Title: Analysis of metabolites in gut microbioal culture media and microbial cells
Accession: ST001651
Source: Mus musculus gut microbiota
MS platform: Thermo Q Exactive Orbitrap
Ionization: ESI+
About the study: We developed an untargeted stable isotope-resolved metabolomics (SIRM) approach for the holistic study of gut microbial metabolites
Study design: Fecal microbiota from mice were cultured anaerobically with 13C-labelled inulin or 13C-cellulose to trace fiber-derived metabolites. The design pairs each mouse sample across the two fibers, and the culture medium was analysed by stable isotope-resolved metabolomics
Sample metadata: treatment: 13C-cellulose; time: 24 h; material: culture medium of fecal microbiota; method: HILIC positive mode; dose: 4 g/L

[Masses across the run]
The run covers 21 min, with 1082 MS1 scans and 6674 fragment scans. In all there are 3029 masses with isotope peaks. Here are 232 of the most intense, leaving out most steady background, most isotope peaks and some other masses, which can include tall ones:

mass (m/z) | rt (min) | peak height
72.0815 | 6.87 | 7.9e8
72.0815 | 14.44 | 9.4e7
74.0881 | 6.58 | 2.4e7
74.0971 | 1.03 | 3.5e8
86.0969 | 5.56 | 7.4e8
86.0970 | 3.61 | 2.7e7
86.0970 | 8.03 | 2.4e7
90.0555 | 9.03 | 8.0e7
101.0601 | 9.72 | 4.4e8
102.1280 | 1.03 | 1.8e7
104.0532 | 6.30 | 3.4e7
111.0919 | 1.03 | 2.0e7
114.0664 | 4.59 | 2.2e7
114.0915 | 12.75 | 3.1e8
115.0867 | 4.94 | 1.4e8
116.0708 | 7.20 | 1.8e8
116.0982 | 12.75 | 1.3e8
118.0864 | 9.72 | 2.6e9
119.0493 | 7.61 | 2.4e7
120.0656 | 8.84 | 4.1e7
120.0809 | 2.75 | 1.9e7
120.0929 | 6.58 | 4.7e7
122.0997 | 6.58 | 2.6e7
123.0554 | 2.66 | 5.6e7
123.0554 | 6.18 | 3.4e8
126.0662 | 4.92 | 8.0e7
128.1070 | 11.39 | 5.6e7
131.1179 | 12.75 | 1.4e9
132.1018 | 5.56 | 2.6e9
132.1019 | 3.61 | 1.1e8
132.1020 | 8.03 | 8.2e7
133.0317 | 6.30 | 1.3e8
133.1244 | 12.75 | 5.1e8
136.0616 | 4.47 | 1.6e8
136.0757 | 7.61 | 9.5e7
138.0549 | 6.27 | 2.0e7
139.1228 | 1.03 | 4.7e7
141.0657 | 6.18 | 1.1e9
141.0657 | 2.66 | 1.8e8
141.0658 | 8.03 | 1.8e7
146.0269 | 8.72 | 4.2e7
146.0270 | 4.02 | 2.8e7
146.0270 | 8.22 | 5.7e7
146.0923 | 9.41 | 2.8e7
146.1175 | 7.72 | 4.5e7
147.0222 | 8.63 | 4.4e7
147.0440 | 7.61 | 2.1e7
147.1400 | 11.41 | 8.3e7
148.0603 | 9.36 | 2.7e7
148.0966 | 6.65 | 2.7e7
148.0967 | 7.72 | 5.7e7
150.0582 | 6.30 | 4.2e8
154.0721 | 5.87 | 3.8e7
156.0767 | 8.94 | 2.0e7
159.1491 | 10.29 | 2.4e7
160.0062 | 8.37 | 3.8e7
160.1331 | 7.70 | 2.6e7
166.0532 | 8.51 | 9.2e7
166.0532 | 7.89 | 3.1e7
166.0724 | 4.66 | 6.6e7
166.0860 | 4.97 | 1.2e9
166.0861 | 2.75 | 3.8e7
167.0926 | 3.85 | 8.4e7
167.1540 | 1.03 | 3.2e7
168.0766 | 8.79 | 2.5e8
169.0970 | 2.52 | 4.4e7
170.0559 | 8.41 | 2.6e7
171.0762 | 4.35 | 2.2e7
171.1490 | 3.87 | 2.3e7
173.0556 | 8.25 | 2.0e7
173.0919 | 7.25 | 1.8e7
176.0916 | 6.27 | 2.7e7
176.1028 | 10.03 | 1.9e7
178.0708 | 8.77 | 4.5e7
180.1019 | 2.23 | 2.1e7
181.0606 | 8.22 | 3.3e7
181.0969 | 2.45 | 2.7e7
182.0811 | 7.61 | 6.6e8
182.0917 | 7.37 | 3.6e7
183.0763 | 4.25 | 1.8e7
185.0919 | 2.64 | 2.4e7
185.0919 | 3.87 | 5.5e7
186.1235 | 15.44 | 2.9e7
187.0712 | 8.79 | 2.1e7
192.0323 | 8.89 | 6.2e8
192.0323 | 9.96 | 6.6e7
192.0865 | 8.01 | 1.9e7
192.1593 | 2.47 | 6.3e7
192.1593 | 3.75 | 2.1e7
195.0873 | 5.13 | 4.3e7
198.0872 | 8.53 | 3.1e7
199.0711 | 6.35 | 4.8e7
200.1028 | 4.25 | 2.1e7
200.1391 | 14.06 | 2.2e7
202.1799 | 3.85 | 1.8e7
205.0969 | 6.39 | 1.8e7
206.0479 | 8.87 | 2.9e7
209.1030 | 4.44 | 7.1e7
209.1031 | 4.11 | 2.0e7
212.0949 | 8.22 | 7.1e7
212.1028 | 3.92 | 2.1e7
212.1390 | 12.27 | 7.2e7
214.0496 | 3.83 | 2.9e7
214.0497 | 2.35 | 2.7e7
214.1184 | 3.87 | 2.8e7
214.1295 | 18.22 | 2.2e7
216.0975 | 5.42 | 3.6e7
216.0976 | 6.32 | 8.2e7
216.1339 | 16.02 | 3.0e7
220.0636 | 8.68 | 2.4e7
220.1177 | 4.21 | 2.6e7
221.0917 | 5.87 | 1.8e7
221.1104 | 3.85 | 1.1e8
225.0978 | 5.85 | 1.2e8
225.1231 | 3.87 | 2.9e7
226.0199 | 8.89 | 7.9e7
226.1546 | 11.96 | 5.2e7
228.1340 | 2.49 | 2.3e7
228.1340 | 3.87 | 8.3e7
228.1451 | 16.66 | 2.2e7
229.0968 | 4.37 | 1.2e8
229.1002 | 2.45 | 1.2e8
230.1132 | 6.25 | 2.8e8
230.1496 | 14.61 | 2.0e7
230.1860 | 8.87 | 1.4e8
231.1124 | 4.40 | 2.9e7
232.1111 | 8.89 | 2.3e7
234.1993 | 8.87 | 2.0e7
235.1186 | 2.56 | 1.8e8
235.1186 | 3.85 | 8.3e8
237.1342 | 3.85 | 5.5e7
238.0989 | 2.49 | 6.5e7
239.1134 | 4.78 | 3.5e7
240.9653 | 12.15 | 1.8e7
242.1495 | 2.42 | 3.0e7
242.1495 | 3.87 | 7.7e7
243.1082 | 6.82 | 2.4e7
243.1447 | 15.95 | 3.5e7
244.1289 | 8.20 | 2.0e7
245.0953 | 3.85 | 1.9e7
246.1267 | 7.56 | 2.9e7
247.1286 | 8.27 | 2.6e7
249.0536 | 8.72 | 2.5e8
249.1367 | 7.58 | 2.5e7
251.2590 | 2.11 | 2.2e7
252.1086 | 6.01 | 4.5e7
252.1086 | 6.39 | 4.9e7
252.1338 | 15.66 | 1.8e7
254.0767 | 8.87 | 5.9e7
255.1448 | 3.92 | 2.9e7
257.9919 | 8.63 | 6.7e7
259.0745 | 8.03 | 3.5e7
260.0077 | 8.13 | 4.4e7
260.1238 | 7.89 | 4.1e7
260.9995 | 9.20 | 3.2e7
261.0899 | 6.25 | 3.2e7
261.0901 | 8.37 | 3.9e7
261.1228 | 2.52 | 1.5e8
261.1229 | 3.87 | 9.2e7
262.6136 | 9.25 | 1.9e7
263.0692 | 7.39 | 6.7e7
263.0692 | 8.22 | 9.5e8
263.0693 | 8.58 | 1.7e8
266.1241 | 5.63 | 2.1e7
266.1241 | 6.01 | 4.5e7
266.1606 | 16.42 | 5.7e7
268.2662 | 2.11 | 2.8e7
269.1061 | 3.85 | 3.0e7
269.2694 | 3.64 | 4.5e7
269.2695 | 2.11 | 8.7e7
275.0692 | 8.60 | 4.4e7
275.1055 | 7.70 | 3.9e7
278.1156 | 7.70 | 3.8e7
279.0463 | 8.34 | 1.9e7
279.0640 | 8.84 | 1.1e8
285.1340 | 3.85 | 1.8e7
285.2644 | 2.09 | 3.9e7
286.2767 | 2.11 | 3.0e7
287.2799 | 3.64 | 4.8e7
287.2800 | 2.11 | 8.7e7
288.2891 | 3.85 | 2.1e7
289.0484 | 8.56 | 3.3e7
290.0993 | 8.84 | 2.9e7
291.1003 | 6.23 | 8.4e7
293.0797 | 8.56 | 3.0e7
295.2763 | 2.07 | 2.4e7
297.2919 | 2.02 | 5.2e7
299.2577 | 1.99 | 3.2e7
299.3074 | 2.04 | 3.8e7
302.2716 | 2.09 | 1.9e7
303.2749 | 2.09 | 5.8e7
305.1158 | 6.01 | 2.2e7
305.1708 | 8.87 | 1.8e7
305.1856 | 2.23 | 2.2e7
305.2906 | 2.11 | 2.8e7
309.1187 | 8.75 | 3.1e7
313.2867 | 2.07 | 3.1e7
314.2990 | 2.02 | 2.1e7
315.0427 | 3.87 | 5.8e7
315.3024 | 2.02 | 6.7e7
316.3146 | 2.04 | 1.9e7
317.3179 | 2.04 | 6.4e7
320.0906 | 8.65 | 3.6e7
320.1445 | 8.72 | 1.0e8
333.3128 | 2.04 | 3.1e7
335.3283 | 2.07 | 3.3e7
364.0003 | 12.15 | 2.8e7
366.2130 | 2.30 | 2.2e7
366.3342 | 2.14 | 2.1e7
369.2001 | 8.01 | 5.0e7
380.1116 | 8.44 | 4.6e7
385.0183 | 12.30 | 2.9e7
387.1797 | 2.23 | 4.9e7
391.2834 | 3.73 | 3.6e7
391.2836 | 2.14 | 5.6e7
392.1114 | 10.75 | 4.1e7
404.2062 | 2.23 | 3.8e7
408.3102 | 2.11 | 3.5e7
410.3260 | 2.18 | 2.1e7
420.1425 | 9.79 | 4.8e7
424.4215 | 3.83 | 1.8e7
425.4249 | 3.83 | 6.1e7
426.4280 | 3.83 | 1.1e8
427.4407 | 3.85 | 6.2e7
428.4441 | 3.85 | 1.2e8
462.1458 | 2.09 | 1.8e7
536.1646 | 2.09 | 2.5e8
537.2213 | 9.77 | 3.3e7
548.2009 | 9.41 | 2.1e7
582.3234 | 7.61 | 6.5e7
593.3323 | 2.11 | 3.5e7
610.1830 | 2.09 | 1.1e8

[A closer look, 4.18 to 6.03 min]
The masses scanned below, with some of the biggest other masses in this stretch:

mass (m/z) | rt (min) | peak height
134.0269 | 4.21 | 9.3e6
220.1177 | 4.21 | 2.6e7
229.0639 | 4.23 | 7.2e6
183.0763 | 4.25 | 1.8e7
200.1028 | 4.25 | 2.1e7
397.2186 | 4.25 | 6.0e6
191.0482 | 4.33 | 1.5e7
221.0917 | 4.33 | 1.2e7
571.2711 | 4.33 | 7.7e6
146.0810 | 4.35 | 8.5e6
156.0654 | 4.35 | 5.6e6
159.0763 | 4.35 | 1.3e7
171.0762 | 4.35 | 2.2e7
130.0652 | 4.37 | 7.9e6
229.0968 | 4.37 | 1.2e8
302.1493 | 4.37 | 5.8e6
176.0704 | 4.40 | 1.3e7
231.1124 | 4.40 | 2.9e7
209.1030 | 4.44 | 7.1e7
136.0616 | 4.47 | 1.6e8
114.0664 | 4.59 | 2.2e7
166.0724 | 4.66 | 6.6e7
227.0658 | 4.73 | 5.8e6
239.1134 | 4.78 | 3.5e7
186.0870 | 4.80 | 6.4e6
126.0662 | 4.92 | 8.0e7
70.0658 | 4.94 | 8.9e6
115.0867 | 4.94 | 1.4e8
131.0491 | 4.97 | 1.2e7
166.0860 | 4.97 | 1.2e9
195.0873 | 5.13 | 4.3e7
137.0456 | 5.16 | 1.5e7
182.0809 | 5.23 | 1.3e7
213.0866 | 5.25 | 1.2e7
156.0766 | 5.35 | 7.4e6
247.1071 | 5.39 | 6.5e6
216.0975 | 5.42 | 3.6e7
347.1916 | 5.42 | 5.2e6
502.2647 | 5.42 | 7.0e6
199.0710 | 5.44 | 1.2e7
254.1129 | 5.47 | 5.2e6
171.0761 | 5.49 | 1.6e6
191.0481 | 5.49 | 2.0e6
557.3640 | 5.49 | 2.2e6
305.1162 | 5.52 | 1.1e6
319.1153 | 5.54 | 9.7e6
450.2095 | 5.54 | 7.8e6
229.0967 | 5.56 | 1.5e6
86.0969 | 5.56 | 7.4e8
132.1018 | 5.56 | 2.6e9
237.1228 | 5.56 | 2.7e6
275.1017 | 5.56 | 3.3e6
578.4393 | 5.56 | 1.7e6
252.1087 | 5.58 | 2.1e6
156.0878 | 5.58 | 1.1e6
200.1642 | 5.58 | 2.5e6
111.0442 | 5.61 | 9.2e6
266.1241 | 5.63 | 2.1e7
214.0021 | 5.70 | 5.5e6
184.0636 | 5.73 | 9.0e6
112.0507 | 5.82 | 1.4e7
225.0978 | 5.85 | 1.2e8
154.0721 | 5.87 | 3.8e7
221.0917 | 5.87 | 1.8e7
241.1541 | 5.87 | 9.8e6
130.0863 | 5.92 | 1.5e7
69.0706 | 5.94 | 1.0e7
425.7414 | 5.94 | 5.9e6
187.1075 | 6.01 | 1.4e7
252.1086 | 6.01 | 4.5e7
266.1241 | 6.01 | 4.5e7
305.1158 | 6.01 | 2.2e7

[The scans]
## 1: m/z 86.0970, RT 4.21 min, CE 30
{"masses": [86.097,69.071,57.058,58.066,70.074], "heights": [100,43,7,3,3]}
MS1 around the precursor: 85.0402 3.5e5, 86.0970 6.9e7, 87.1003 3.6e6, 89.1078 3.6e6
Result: Ion C5H12N+, likely [M+H]+ of C5H11N; structure open.
Peak assignments: 86.097 precursor; 69.071 C5H9+ (loss of NH3); 58.066 C3H8N+ (loss of C2H4)

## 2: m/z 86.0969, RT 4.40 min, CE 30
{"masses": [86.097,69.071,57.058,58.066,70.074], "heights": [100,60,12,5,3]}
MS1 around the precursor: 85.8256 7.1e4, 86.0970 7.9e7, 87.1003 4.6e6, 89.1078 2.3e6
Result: Ion C5H12N+, likely [M+H]+ of C5H11N; structure open.
Peak assignments: 86.097 precursor; 69.071 C5H9+ (loss of NH3); 58.066 C3H8N+ (loss of C2H4)

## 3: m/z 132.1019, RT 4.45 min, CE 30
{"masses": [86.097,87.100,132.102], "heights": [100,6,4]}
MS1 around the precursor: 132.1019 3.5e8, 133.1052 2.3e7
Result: Ion C6H14NO2+, likely [M+H]+ of C6H13NO2; structure open.
Peak assignments: 132.102 precursor; 86.097 C5H12N+ (loss of CH2O2)
Candidates for C6H13NO2 [M+H]+, with the chance of each: Leucine, CC(C)CC(N)C(=O)O, p=0.35; Isoleucine, CCC(C)C(N)C(=O)O, p=0.05; none of these, p=0.60

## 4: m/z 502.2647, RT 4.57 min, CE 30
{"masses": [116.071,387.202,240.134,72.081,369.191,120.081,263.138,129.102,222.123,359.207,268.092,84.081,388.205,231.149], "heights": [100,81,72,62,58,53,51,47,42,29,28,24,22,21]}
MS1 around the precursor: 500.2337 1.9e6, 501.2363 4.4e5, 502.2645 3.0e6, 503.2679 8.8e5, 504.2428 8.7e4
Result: Ion C25H36N5O6+, likely [M+H]+ of C25H35N5O6; structure open.
Peak assignments: 387.202 C20H27N4O4+ (loss of C5H9NO2); 369.191 C20H25N4O3+ (loss of C5H11NO3); 359.207 C19H27N4O3+ (loss of C6H9NO3); 268.092 C11H14N3O5+; 240.134 C11H18N3O3+; 231.149 C14H19N2O+; 222.123 C11H16N3O2+; 129.102 C6H13N2O+; 120.081 C8H10N+; 116.071 C5H10NO2+; 84.081 C5H10N+; 72.081 C4H10N+
Candidates for C25H35N5O6 [M+H]+, with the chance of each: NCCCCC(NC(=O)C1CCC(=O)N1)C(=O)NC(Cc1ccccc1)C(=O)N1CCCC1C(=O)O (in silico), p=0.20; none of these, p=0.80

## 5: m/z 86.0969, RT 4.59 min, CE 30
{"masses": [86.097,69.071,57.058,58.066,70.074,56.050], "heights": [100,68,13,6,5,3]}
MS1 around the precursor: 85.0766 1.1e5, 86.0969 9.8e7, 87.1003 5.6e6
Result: Elutes with scan 3, whose fragments include this mass, so it may be a piece formed before the scan. Without that clue: Ion C5H12N+, likely [M+H]+ of C5H11N; structure open.
Peak assignments: 86.097 precursor; 69.071 C5H9+ (loss of NH3); 58.066 C3H8N+ (loss of C2H4); 56.050 C3H6N+ (loss of C2H6)

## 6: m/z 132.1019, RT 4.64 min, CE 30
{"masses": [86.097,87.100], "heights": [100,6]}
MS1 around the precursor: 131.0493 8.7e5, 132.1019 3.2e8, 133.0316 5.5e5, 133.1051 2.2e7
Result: Ion C6H14NO2+, likely [M+H]+ of C6H13NO2; structure open. Likely class: Carboxylic acids and derivatives.
Peak assignments: 86.097 C5H12N+ (loss of CH2O2)
Candidates for C6H13NO2 [M+H]+, with the chance of each: Isoleucine, CCC(C)C(N)C(=O)O, p=0.42; none of these, p=0.58

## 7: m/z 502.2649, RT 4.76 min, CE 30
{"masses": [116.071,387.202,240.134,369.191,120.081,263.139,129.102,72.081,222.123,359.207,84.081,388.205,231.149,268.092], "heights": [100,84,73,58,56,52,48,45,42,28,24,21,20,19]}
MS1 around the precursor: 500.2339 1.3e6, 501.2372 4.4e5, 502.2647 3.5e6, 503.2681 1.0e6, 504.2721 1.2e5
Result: Ion C25H36N5O6+, likely [M+H]+ of C25H35N5O6; structure open.
Peak assignments: 387.202 C20H27N4O4+ (loss of C5H9NO2); 369.191 C20H25N4O3+ (loss of C5H11NO3); 359.207 C19H27N4O3+ (loss of C6H9NO3); 268.092 C11H14N3O5+; 263.139 C14H19N2O3+; 240.134 C11H18N3O3+; 231.149 C14H19N2O+; 222.123 C11H16N3O2+; 129.102 C6H13N2O+; 120.081 C8H10N+; 116.071 C5H10NO2+; 84.081 C5H10N+; 72.081 C4H10N+
Candidates for C25H35N5O6 [M+H]+, with the chance of each: NCCCCC(NC(=O)C1CCC(=O)N1)C(=O)NC(Cc1ccccc1)C(=O)N1CCCC1C(=O)O (in silico), p=0.20; none of these, p=0.80

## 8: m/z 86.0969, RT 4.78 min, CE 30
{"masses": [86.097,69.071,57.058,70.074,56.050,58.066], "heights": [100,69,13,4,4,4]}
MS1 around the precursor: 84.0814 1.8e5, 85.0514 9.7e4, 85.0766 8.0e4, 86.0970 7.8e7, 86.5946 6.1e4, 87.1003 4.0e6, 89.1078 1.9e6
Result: This mass peaks at the same time as that of scan 3, whose fragments include this mass, so it may be a piece broken off in the ion source. Without that clue: Composition C5H12N+; not identified further. May be an in-source fragment.
Peak assignments: 86.097 precursor; 69.071 C5H9+ (loss of NH3); 58.066 C3H8N+ (loss of C2H4); 56.050 C3H6N+ (loss of C2H6)

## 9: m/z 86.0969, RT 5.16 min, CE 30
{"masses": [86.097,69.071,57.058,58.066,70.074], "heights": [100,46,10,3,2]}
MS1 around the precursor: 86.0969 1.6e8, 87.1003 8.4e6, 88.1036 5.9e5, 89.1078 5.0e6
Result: This mass peaks at the same time as that of scan 3, whose fragments include this mass, so it may be a piece formed before the scan. Without that clue: Ion C5H12N+, likely [M+H]+ of C5H11N; structure open.
Peak assignments: 86.097 precursor; 69.071 C5H9+ (loss of NH3); 58.066 C3H8N+ (loss of C2H4)

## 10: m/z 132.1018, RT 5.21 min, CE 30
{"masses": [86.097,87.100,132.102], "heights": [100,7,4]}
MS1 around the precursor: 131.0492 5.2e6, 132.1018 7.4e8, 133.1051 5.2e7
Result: Ion C6H14NO2+, likely [M+H]+ of C6H13NO2; structure open.
Peak assignments: 132.102 precursor; 86.097 C5H12N+ (loss of CH2O2)
Candidates for C6H13NO2 [M+H]+, with the chance of each: Leucine, CC(C)CC(N)C(=O)O, p=0.18; Isoleucine, CCC(C)C(N)C(=O)O, p=0.05; none of these, p=0.77

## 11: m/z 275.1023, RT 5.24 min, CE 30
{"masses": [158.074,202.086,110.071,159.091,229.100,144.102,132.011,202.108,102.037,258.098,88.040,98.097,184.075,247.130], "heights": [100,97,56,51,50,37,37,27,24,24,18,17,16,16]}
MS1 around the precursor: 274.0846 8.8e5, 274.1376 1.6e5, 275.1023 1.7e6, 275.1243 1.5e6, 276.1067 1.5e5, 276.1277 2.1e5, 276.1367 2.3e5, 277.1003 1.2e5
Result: Best ion formula, uncertain: C14H15N2O4+. The call may need more than this one scan.

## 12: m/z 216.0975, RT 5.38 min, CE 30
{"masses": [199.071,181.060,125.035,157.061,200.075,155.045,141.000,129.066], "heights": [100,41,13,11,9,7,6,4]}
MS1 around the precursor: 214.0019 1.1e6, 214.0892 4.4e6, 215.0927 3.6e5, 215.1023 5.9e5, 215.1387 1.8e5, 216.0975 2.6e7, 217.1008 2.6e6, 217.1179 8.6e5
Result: Ion C8H14N3O4+, likely [M+H]+ of C8H13N3O4; structure open.
Peak assignments: 199.071 C8H11N2O4+ (loss of NH3); 181.060 C8H9N2O3+ (loss of H2O + NH3); 157.061 C6H9N2O3+ (loss of C2H5NO); 155.045 C6H7N2O3+ (loss of C2H7NO); 129.066 C5H9N2O2+ (loss of C3H5NO2); 125.035 C5H5N2O2+ (loss of C3H9NO2)

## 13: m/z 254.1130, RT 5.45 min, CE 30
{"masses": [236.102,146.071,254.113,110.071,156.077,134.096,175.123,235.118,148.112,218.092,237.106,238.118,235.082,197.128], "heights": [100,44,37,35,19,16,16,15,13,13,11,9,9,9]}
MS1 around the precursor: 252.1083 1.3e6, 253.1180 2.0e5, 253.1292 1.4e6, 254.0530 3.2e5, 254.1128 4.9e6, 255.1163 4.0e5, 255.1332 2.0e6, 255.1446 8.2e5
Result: Best ion formula, uncertain: C11H16N3O4+. Another ion of the same compound would help confirm this.
Peak assignments: 236.102 C11H14N3O3+ (loss of H2O); 218.092 C11H12N3O2+ (loss of 2 H2O); 156.077 C6H10N3O2+ (loss of C5H6O2); 148.112 C10H14N+ (loss of CH2N2O4); 146.071 C8H8N3+ (loss of C3H8O4); 134.096 C9H12N+ (loss of C2H4N2O4); 110.071 C5H8N3+ (loss of C6H8O4)

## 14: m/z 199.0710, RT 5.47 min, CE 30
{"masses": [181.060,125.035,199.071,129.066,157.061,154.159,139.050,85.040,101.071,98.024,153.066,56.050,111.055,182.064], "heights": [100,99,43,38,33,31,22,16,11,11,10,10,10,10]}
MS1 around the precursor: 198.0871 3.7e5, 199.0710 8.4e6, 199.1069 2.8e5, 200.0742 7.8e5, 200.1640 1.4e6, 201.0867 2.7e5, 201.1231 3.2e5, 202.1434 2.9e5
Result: Comes out with scan 12, and the two masses fit one molecule, C8H13N3O4, as [M+H]+ there and [M+H-NH3]+ here. So this ion is probably C8H11N2O4+.
Peak assignments: 199.071 precursor; 181.060 C8H9N2O3+ (loss of H2O); 157.061 C6H9N2O3+ (loss of C2H2O); 153.066 C7H9N2O2+ (loss of CH2O2); 139.050 C6H7N2O2+ (loss of C2H4O2); 129.066 C5H9N2O2+ (loss of C3H2O2); 125.035 C5H5N2O2+ (loss of C3H6O2); 111.055 C5H7N2O+ (loss of C3H4O3); 101.071 C4H9N2O+ (loss of C4H2O3); 98.024 C4H4NO2+ (loss of C4H7NO2); 85.040 C3H5N2O+ (loss of C5H6O3); 56.050 C3H6N+ (loss of C5H5NO4)

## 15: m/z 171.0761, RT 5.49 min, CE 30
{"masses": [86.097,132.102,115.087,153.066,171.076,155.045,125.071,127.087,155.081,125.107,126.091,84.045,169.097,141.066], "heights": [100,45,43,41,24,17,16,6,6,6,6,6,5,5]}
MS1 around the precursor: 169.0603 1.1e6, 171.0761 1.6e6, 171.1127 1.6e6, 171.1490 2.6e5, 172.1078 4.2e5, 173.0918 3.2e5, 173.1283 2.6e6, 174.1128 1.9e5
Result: Ion C7H11N2O3+, likely [M+H]+ of C7H10N2O3; structure open. The spectrum may be mixed.

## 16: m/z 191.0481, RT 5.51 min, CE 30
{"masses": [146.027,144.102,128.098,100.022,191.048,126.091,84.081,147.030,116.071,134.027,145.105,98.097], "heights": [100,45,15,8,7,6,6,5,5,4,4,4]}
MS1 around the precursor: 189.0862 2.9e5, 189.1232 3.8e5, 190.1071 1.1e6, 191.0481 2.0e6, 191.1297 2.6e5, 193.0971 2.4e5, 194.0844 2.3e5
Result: Ion C6H11N2O3S+, likely [M+H]+ of C6H10N2O3S; structure open. Likely class: Carboxylic acids and derivatives.
Peak assignments: 191.048 precursor; 146.027 C5H8NO2S+ (loss of CH3NO); 134.027 C4H8NO2S+ (loss of C2H3NO); 116.071 C5H10NO2+ (loss of CHNOS); 100.022 C4H6NS+ (loss of C2H5NO3); 84.081 C5H10N+ (loss of CHNO3S)

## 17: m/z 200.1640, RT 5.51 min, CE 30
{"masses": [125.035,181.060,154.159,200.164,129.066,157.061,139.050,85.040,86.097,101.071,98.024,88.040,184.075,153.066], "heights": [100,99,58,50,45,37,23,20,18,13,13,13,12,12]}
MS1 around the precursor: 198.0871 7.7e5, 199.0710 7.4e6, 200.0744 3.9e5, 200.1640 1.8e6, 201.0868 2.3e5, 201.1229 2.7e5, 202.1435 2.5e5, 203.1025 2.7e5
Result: Ion C11H22NO2+, likely [M+H]+ of C11H21NO2; structure open. Some main peaks are unassigned, so the spectrum may be mixed.

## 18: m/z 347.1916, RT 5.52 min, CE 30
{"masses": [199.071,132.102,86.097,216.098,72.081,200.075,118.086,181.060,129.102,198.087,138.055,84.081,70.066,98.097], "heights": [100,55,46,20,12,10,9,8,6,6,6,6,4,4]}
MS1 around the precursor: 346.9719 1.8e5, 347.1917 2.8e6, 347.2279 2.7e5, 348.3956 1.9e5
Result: Best ion formula, uncertain: C14H27N4O6+.
Peak assignments: 216.098 C8H14N3O4+ (loss of C6H13NO2); 199.071 C8H11N2O4+ (loss of C6H16N2O2); 198.087 C8H12N3O3+ (loss of C6H15NO3); 181.060 C8H9N2O3+; 138.055 C7H8NO2+; 132.102 C6H14NO2+; 129.102 C6H13N2O+; 118.086 C5H12NO2+; 98.097 C6H12N+; 86.097 C5H12N+; 84.081 C5H10N+; 72.081 C4H10N+; 70.066 C4H8N+

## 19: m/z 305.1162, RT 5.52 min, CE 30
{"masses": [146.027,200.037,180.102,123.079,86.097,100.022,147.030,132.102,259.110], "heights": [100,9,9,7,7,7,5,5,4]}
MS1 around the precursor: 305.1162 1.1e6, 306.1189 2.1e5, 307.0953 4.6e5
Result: Ion C12H21N2O5S+, likely [M+H]+ of C12H20N2O5S; structure open. Likely class: Carboxylic acids and derivatives.
Peak assignments: 259.110 C11H19N2O3S+ (loss of CH2O2); 200.037 C8H10NO3S+ (loss of C4H11NO2); 180.102 C10H14NO2+ (loss of C2H7NO3S); 146.027 C5H8NO2S+ (loss of C7H13NO3); 132.102 C6H14NO2+ (loss of C6H7NO3S); 100.022 C4H6NS+; 86.097 C5H12N+

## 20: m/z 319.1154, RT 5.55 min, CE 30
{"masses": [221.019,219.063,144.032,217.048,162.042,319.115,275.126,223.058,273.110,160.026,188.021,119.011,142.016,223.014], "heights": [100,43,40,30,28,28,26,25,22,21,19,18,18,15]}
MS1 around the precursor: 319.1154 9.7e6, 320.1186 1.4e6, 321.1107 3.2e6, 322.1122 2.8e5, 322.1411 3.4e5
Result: Losses from the precursor: CO2 to 275.126, CH2O2 to 273.110. Formula: undetermined. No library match.

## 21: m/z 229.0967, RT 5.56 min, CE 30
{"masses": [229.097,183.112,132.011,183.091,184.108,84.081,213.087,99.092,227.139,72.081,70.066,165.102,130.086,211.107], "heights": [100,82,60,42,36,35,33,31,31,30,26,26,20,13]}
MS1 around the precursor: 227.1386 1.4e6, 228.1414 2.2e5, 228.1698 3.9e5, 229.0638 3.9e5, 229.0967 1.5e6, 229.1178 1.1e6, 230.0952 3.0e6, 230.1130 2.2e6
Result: Best ion formula, uncertain: C13H13N2O2+. Another ion of the same compound would help confirm this. The spectrum may be mixed.

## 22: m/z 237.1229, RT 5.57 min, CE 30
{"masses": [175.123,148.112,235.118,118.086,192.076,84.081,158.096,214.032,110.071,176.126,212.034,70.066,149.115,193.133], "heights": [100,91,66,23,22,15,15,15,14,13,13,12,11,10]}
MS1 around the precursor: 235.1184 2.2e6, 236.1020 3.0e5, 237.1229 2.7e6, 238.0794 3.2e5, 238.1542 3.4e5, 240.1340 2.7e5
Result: Ion C12H17N2O3+, likely [M+H]+ of C12H16N2O3; structure open.
Peak assignments: 193.133 C11H17N2O+ (loss of CO2); 175.123 C11H15N2+ (loss of CH2O3); 158.096 C11H12N+ (loss of CH5NO3); 148.112 C10H14N+ (loss of C2H3NO3); 118.086 C5H12NO2+ (loss of C7H5NO); 84.081 C5H10N+ (loss of C7H7NO3); 70.066 C4H8N+ (loss of C8H9NO3)

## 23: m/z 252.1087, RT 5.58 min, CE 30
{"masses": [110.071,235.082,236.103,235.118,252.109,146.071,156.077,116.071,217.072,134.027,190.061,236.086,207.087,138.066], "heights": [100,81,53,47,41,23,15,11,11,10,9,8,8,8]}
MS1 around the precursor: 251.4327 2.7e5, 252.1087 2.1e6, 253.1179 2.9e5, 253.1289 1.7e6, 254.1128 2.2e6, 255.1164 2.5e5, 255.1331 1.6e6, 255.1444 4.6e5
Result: Losses from the precursor: NH3 to 235.082, H2O + NH3 to 217.072. Low-mass fragments fit 156.077 C6H10N3O2+, 146.071 C8H8N3+, 138.066 C6H8N3O+, 116.071 C5H10NO2+. Formula: undetermined. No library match.

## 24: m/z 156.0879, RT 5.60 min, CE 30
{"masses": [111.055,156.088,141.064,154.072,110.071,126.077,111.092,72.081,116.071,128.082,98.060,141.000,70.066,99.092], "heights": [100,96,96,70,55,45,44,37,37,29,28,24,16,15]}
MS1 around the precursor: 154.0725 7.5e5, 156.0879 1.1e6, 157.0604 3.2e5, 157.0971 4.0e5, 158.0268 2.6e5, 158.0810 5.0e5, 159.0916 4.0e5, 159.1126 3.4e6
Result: Losses from the precursor: CH2O to 126.077. Low-mass fragments fit 128.082 C5H10N3O+, 116.071 C5H10NO2+, 111.092 C6H11N2+, 111.055 C5H7N2O+, 99.092 C5H11N2+. Formula: undetermined. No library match.

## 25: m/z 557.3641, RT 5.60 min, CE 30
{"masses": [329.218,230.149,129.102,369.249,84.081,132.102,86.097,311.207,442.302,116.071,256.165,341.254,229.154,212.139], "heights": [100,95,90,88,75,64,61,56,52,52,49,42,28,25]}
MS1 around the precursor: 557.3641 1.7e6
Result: [M+H]+ of C26H48N6O7; a weak lead is CCC(C)C(NC(=O)C(NC(=O)C(CCCCN)NC(=O)C(N)C(C)O)C(C)C)C(=O)N1CCCC1C(=O)O or something close to it.
Peak assignments: 442.302 C21H40N5O5+ (loss of C5H9NO2); 369.249 C18H33N4O4+ (loss of C8H16N2O3); 341.254 C17H33N4O3+; 329.218 C15H29N4O4+; 256.165 C12H22N3O3+; 230.149 C10H20N3O3+; 229.154 C11H21N2O3+; 212.139 C10H18N3O2+; 132.102 C6H14NO2+; 129.102 C6H13N2O+; 116.071 C5H10NO2+; 86.097 C5H12N+; 84.081 C5H10N+
Candidates for C26H48N6O7 [M+H]+, with the chance of each: CCC(C)C(NC(=O)C(NC(=O)C(CCCCN)NC(=O)C(N)C(C)O)C(C)C)C(=O)N1CCCC1C(=O)O, p=0.37; none of these, p=0.63

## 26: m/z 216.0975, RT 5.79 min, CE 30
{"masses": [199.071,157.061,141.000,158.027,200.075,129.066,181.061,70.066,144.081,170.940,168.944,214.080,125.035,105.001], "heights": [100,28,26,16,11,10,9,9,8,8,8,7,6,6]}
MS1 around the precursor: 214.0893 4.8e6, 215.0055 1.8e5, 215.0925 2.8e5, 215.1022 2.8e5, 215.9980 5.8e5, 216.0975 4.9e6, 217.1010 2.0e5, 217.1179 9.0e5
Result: Ion C8H14N3O4+, likely [M+H]+ of C8H13N3O4; structure open.
Peak assignments: 199.071 C8H11N2O4+ (loss of NH3); 181.061 C8H9N2O3+ (loss of H2O + NH3); 157.061 C6H9N2O3+ (loss of C2H5NO); 129.066 C5H9N2O2+ (loss of C3H5NO2); 125.035 C5H5N2O2+ (loss of C3H9NO2); 70.066 C4H8N+ (loss of C4H6N2O4)

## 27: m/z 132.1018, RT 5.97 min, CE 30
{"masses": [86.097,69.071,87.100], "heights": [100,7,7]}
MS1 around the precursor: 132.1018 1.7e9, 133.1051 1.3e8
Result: [M+H]+ of C6H13NO2; probably Isoleucine, CCC(C)C(N)C(=O)O or a near isomer. Likely class: Carboxylic acids and derivatives.
Peak assignments: 86.097 C5H12N+ (loss of CH2O2); 69.071 C5H9+ (loss of CH5NO2)

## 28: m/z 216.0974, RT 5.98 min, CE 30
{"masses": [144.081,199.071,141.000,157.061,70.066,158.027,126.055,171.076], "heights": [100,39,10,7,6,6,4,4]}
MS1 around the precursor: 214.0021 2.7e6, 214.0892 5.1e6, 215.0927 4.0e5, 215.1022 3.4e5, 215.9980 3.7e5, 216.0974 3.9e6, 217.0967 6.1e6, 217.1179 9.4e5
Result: Ion C8H14N3O4+, likely [M+H]+ of C8H13N3O4; structure open. Some main peaks are unassigned, so the spectrum may be mixed.

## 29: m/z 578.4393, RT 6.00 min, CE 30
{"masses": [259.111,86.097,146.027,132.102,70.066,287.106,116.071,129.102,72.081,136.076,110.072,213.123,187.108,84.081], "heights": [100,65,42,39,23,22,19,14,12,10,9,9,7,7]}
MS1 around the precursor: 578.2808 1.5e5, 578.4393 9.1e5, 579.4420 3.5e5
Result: Low-mass fragments fit 116.071 C5H10NO2+, 86.097 C5H12N+, 84.081 C5H10N+, 72.081 C4H10N+, 70.066 C4H8N+. Formula: undetermined. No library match.

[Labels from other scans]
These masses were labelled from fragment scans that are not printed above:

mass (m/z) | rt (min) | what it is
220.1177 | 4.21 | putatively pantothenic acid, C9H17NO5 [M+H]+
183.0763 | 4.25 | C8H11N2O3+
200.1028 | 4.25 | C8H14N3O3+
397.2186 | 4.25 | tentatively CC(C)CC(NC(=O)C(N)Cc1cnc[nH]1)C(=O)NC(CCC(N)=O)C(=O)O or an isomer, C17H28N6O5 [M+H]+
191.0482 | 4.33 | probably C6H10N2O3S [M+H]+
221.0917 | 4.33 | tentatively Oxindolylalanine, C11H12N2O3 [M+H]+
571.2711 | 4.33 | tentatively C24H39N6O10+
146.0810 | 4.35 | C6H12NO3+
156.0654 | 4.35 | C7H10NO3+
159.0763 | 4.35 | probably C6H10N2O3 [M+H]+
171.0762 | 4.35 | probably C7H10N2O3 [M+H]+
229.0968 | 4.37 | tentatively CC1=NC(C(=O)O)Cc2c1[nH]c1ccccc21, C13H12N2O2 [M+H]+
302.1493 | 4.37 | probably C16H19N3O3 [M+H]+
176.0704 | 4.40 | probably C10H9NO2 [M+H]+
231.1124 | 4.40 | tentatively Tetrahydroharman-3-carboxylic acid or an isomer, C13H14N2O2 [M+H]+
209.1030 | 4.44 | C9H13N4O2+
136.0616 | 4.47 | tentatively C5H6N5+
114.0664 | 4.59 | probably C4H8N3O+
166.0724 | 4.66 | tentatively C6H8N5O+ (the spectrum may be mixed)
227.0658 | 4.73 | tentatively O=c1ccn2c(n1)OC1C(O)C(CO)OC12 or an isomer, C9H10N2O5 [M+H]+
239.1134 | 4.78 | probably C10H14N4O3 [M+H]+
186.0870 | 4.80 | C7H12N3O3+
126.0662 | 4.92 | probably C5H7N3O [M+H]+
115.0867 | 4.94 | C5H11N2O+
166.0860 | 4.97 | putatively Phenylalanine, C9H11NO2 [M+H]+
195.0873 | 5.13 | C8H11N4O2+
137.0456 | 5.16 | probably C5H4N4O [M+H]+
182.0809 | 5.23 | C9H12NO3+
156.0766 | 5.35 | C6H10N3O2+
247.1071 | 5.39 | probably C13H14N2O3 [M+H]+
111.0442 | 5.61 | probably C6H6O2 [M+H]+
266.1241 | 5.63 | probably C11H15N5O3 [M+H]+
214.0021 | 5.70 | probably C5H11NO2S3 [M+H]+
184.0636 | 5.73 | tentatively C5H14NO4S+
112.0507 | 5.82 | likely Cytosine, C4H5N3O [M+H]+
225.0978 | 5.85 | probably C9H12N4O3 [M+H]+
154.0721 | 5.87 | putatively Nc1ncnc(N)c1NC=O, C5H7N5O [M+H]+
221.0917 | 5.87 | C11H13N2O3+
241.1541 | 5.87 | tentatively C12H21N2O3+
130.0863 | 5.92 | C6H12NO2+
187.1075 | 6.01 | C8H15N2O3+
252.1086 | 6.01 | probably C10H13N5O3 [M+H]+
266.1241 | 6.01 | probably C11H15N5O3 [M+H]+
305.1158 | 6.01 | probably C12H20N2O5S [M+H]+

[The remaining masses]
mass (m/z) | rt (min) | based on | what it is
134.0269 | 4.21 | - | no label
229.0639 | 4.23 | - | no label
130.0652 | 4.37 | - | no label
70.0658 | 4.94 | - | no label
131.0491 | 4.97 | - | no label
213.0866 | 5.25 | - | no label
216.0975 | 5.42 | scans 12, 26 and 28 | probably C8H13N3O4 [M+H]+
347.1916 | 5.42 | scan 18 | tentatively C14H27N4O6+
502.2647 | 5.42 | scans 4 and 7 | probably C25H35N5O6 [M+H]+
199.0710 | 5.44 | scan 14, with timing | probably [M+H-NH3]+ of the molecule that gives 216.0975 (C8H13N3O4)
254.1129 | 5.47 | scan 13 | tentatively C11H16N3O4+
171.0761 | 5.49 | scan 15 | probably C7H10N2O3 [M+H]+ (the spectrum may be mixed)
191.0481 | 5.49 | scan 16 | probably C6H10N2O3S [M+H]+
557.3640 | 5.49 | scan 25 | tentatively CCC(C)C(NC(=O)C(NC(=O)C(CCCCN)NC(=O)C(N)C(C)O)C(C)C)C(=O)N1CCCC1C(=O)O or an isomer, C26H48N6O7 [M+H]+
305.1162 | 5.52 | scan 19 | probably C12H20N2O5S [M+H]+
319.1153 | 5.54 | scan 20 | no label
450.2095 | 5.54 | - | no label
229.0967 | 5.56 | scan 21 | tentatively C13H13N2O2+ (the spectrum may be mixed)
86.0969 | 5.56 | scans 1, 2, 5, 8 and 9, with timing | C5H12N+, probably an in-source fragment of the molecule that gives 132.1018 (likely Isoleucine or an isomer)
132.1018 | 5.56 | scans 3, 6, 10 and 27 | likely Isoleucine or an isomer, C6H13NO2 [M+H]+
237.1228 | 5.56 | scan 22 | probably C12H16N2O3 [M+H]+
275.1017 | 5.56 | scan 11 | tentatively C14H15N2O4+
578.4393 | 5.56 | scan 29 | no label
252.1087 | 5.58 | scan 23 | no label
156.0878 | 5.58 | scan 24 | no label
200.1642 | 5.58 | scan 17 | probably C11H21NO2 [M+H]+ (the spectrum may be mixed)
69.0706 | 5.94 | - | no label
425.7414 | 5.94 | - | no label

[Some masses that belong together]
- At 5.42 min, 2 masses probably come from one molecule, C8H13N3O4: 216.0975 [M+H]+ and 199.0710 [M+H-NH3]+.
- At 5.56 min, 2 masses probably come from one molecule, likely Isoleucine or an isomer (C6H13NO2): 132.1018 [M+H]+ and 86.0969 fragment.